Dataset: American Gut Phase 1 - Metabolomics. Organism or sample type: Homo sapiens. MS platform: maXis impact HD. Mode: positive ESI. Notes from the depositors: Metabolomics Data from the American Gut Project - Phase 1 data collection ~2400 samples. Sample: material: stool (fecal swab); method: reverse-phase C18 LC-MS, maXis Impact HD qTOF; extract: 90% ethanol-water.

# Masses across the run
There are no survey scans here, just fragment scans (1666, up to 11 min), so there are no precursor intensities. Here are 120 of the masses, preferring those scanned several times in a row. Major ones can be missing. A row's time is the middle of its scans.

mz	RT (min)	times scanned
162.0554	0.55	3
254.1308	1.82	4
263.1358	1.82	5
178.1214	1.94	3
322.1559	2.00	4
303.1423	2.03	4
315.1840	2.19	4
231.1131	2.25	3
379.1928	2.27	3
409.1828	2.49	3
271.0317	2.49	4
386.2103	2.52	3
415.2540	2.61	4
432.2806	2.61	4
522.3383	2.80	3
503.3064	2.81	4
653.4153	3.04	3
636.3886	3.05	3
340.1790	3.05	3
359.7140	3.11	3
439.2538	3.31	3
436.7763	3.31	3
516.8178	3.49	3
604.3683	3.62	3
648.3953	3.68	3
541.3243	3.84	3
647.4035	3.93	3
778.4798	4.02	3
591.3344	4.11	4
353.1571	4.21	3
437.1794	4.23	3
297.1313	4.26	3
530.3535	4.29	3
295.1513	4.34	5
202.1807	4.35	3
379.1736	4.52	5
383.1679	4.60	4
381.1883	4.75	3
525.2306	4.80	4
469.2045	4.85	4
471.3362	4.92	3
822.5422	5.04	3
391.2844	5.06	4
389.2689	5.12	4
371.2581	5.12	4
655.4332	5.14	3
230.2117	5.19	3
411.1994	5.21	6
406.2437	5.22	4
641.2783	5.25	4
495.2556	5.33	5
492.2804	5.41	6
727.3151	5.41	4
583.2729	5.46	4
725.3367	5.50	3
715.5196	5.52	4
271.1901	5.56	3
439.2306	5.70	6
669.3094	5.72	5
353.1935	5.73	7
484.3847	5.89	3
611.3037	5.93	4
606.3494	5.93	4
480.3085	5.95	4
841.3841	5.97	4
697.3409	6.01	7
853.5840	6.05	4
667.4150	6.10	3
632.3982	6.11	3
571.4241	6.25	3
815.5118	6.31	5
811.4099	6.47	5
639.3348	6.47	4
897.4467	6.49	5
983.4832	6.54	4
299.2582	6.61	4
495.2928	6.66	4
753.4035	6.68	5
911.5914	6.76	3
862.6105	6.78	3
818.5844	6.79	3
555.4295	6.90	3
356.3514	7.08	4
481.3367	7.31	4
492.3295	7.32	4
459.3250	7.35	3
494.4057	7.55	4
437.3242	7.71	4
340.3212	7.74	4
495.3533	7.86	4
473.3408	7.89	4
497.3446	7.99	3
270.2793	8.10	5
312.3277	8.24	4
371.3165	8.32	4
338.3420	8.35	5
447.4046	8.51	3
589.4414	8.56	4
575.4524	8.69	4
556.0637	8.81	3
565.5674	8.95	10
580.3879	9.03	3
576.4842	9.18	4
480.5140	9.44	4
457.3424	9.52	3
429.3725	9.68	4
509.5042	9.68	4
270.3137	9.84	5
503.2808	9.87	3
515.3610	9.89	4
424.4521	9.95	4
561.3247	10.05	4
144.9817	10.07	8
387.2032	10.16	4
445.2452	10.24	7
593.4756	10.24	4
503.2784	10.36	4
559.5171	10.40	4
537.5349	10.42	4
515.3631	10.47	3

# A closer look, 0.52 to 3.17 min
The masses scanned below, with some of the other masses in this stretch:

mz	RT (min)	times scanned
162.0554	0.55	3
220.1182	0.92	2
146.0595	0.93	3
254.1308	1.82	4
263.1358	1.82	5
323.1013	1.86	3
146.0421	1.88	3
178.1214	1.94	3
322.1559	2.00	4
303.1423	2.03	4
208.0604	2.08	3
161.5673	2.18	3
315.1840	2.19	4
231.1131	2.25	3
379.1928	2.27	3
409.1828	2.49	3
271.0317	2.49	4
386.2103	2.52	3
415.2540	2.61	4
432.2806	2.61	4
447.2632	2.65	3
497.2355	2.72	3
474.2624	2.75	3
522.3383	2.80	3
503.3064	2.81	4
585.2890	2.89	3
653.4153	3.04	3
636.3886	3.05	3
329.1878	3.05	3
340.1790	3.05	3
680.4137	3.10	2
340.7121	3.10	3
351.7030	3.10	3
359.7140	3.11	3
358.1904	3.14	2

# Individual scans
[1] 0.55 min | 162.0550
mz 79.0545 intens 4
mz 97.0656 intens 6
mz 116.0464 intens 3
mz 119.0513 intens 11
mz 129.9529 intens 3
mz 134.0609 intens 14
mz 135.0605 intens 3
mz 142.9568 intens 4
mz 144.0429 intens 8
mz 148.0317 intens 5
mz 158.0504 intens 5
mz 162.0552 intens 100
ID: Composition C9H8NO2+; not identified further.

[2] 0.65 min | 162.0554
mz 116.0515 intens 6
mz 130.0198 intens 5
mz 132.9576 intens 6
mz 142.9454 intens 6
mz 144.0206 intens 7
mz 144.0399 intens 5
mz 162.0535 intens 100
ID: Best ion formula, uncertain: C9H8NO2+.

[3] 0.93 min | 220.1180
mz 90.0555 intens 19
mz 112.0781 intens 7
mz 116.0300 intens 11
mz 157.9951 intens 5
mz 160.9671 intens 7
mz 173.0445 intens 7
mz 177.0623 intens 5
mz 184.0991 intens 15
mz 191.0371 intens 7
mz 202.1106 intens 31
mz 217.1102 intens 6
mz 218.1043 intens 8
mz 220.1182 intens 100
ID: Composition C9H18NO5+; not identified further.

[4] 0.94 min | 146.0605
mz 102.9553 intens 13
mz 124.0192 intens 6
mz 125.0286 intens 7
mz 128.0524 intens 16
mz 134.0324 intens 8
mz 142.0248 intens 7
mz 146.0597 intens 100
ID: Best ion formula, uncertain: C9H8NO+.

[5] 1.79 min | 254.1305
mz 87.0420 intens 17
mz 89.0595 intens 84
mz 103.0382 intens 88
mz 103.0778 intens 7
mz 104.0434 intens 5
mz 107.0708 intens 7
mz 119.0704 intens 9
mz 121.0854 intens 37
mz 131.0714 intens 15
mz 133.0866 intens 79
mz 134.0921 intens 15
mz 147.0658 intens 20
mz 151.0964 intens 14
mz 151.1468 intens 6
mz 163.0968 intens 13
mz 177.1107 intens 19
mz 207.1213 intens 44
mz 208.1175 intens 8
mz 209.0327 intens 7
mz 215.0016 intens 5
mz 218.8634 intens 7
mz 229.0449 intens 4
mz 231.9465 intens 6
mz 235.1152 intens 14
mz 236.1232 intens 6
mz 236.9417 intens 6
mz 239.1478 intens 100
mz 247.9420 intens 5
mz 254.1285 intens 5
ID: Unknown.

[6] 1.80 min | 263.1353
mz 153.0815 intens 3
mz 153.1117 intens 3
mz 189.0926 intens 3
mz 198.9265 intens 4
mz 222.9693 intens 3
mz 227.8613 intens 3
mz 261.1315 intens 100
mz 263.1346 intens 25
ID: Best ion formula, uncertain: C12H20N2NaO3+. Another ion of the same compound would help confirm this.

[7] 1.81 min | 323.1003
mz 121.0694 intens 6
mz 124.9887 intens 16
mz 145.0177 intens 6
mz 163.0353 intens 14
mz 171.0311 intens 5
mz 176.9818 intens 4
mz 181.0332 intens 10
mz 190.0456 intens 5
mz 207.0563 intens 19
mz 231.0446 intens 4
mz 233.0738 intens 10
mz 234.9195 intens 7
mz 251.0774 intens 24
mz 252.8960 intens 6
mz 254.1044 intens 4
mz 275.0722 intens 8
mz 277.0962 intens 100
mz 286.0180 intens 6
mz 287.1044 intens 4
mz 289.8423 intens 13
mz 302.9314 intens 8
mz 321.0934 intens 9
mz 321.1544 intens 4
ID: Best ion formula, uncertain: C18H15N2O4+. This scan alone may not settle the call. (p = 0.69).
Peak assignments: 277.0962 C17H13N2O2+

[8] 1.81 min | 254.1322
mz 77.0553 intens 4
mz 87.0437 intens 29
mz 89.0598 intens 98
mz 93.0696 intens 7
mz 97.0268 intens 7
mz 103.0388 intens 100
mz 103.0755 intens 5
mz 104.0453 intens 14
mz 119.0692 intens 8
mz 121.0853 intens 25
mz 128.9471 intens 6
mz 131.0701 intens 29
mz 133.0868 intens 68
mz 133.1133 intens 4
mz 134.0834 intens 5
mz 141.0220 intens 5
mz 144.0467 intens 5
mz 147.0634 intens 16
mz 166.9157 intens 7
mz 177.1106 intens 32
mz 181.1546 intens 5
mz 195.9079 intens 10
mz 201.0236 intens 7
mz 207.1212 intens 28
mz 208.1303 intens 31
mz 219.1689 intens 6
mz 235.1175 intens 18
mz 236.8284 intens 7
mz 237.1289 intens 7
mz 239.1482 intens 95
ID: Fragments with one fitting formula: 121.0853 C5H13O3+, 119.0692 C5H11O3+, 93.0696 C7H9+.

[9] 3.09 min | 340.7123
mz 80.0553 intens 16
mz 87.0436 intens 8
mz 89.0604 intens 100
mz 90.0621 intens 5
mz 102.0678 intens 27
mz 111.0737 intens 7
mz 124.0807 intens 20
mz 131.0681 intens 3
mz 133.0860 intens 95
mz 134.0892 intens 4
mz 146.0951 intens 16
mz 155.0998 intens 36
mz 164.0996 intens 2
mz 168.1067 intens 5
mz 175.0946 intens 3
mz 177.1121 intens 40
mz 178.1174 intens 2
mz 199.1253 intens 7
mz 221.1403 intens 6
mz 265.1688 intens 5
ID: Fragments with one fitting formula: 89.0604 C4H9O2+, 87.0436 C4H7O2+. Often a marker: 89.0604 (polyethylene glycol unit); isomers are possible.

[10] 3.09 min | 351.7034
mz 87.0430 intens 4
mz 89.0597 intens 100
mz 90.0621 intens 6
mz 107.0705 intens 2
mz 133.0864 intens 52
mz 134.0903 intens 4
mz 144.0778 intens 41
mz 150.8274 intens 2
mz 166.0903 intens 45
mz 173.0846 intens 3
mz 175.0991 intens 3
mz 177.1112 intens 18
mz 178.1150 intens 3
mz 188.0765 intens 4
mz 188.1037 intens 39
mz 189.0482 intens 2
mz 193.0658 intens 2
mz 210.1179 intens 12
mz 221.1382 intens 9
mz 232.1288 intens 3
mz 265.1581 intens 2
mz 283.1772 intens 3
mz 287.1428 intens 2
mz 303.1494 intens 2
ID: Fragments with one fitting formula: 89.0597 C4H9O2+. Often a marker: 89.0597 (polyethylene glycol unit); isomers are possible.

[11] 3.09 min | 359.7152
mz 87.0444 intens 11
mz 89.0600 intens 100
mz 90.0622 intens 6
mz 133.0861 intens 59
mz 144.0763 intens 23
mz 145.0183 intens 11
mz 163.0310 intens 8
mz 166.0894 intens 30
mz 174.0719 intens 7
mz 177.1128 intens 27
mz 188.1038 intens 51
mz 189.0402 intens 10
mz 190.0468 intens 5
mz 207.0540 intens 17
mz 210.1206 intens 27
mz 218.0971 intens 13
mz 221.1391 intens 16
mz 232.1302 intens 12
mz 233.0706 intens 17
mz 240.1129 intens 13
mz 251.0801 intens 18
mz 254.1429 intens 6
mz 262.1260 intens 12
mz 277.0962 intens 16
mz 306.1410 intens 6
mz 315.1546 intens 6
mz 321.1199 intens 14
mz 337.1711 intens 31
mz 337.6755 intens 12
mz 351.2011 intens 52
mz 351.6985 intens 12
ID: Fragments with one fitting formula: 144.0763 C5H10N3O2+, 89.0600 C4H9O2+, 87.0444 C4H7O2+. Often a marker: 89.0600 (polyethylene glycol unit); isomers are possible.

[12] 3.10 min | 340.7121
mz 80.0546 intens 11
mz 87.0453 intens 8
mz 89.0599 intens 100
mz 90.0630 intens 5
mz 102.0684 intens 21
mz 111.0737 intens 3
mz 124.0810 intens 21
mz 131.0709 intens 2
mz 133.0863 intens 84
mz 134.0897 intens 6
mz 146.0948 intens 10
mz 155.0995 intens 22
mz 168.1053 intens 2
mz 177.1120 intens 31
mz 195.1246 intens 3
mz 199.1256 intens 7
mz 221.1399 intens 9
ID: Fragments with one fitting formula: 89.0599 C4H9O2+. Often a marker: 89.0599 (polyethylene glycol unit); isomers are possible.

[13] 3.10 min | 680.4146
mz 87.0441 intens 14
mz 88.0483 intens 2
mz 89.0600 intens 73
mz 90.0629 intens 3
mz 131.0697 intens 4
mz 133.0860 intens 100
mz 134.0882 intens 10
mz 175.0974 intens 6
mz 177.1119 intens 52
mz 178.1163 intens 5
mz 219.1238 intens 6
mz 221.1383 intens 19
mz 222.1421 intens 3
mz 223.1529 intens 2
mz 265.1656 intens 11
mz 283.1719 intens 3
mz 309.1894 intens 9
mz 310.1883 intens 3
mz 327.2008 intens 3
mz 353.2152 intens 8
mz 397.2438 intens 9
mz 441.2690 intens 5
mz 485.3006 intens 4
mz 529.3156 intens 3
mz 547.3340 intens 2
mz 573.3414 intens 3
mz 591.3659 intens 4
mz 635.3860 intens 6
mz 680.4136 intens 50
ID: [M+H]+ of C30H62O16; best candidate, uncertain: HO-PEG15-OH, OCCOCCOCCOCCOCCOCCOCCOCCOCCOCCOCCOCCOCCOCCOCCO. What was isolated is the M+1 isotope of that ion. (p = 0.62)

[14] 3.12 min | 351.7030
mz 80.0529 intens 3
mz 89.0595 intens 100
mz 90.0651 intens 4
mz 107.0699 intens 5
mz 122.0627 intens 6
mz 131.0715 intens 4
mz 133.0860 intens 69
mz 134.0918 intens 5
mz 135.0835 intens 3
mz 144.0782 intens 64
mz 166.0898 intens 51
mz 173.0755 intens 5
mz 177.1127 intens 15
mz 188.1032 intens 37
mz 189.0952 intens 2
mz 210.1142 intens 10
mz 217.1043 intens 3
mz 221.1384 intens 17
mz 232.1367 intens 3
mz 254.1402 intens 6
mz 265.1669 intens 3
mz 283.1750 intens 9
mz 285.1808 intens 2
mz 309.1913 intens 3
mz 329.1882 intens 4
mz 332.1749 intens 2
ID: Fragments with one fitting formula: 107.0699 C4H11O3+, 89.0595 C4H9O2+. Often a marker: 89.0595 (polyethylene glycol unit); isomers are possible.

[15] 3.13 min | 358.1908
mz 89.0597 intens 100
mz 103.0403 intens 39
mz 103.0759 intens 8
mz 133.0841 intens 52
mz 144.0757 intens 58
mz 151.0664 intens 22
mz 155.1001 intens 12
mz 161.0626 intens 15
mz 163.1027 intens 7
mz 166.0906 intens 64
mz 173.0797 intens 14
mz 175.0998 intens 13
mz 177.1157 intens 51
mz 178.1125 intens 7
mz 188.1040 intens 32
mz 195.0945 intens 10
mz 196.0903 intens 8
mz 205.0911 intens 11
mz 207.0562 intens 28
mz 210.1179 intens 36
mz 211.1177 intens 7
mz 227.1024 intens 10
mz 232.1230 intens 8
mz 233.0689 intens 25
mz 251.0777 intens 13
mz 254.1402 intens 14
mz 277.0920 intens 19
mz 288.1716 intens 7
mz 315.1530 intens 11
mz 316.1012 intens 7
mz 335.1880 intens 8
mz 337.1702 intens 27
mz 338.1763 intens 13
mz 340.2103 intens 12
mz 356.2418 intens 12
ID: Fragments with one fitting formula: 144.0757 C5H10N3O2+, 103.0759 C5H11O2+, 89.0597 C4H9O2+. Often a marker: 89.0597 (polyethylene glycol unit); isomers are possible.

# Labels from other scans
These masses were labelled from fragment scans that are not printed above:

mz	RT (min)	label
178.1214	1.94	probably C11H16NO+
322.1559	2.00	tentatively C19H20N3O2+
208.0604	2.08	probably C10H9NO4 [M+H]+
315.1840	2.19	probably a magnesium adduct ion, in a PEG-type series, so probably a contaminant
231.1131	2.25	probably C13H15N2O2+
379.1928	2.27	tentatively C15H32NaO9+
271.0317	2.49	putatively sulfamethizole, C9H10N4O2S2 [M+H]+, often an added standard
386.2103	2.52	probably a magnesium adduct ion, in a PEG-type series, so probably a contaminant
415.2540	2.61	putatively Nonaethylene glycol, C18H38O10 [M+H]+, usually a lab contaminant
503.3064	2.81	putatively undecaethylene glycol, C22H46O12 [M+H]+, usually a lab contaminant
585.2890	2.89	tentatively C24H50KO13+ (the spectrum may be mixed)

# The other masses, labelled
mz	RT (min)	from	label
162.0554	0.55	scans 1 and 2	probably C9H8NO2+
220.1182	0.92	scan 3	probably C9H18NO5+
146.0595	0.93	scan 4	tentatively C9H8NO+
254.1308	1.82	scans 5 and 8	no label
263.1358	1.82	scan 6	tentatively C12H20N2NaO3+
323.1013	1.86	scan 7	tentatively C18H15N2O4+
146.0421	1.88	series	likely a PEG-type polymer or detergent, one of a series with steps of C2H4O
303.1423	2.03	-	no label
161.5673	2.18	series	likely a PEG-type polymer or detergent, one of a series with steps of C2H4O
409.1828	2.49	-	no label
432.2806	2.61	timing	probably [M+NH4]+ of the molecule that gives 415.2540 (putatively Nonaethylene glycol), usually a lab contaminant
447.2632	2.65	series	likely a PEG-type polymer or detergent, one of a series with steps of C2H4O
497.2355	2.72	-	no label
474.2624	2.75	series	likely a PEG-type polymer or detergent, one of a series with steps of C2H4O
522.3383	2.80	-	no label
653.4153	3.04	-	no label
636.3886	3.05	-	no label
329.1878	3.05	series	likely a PEG-type polymer or detergent, one of a series with steps of C2H4O
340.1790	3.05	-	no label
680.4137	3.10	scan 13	perhaps an isotope peak of C30H63O16+
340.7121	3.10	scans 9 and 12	no label
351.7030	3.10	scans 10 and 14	no label
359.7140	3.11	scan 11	no label
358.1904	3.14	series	likely a PEG-type polymer or detergent, one of a series with steps of C2H4O

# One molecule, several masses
- At 2.61 min, 2 masses probably come from one molecule, putatively Nonaethylene glycol (C18H38O10), usually a lab contaminant: 415.2540 [M+H]+ and 432.2806 [M+NH4]+.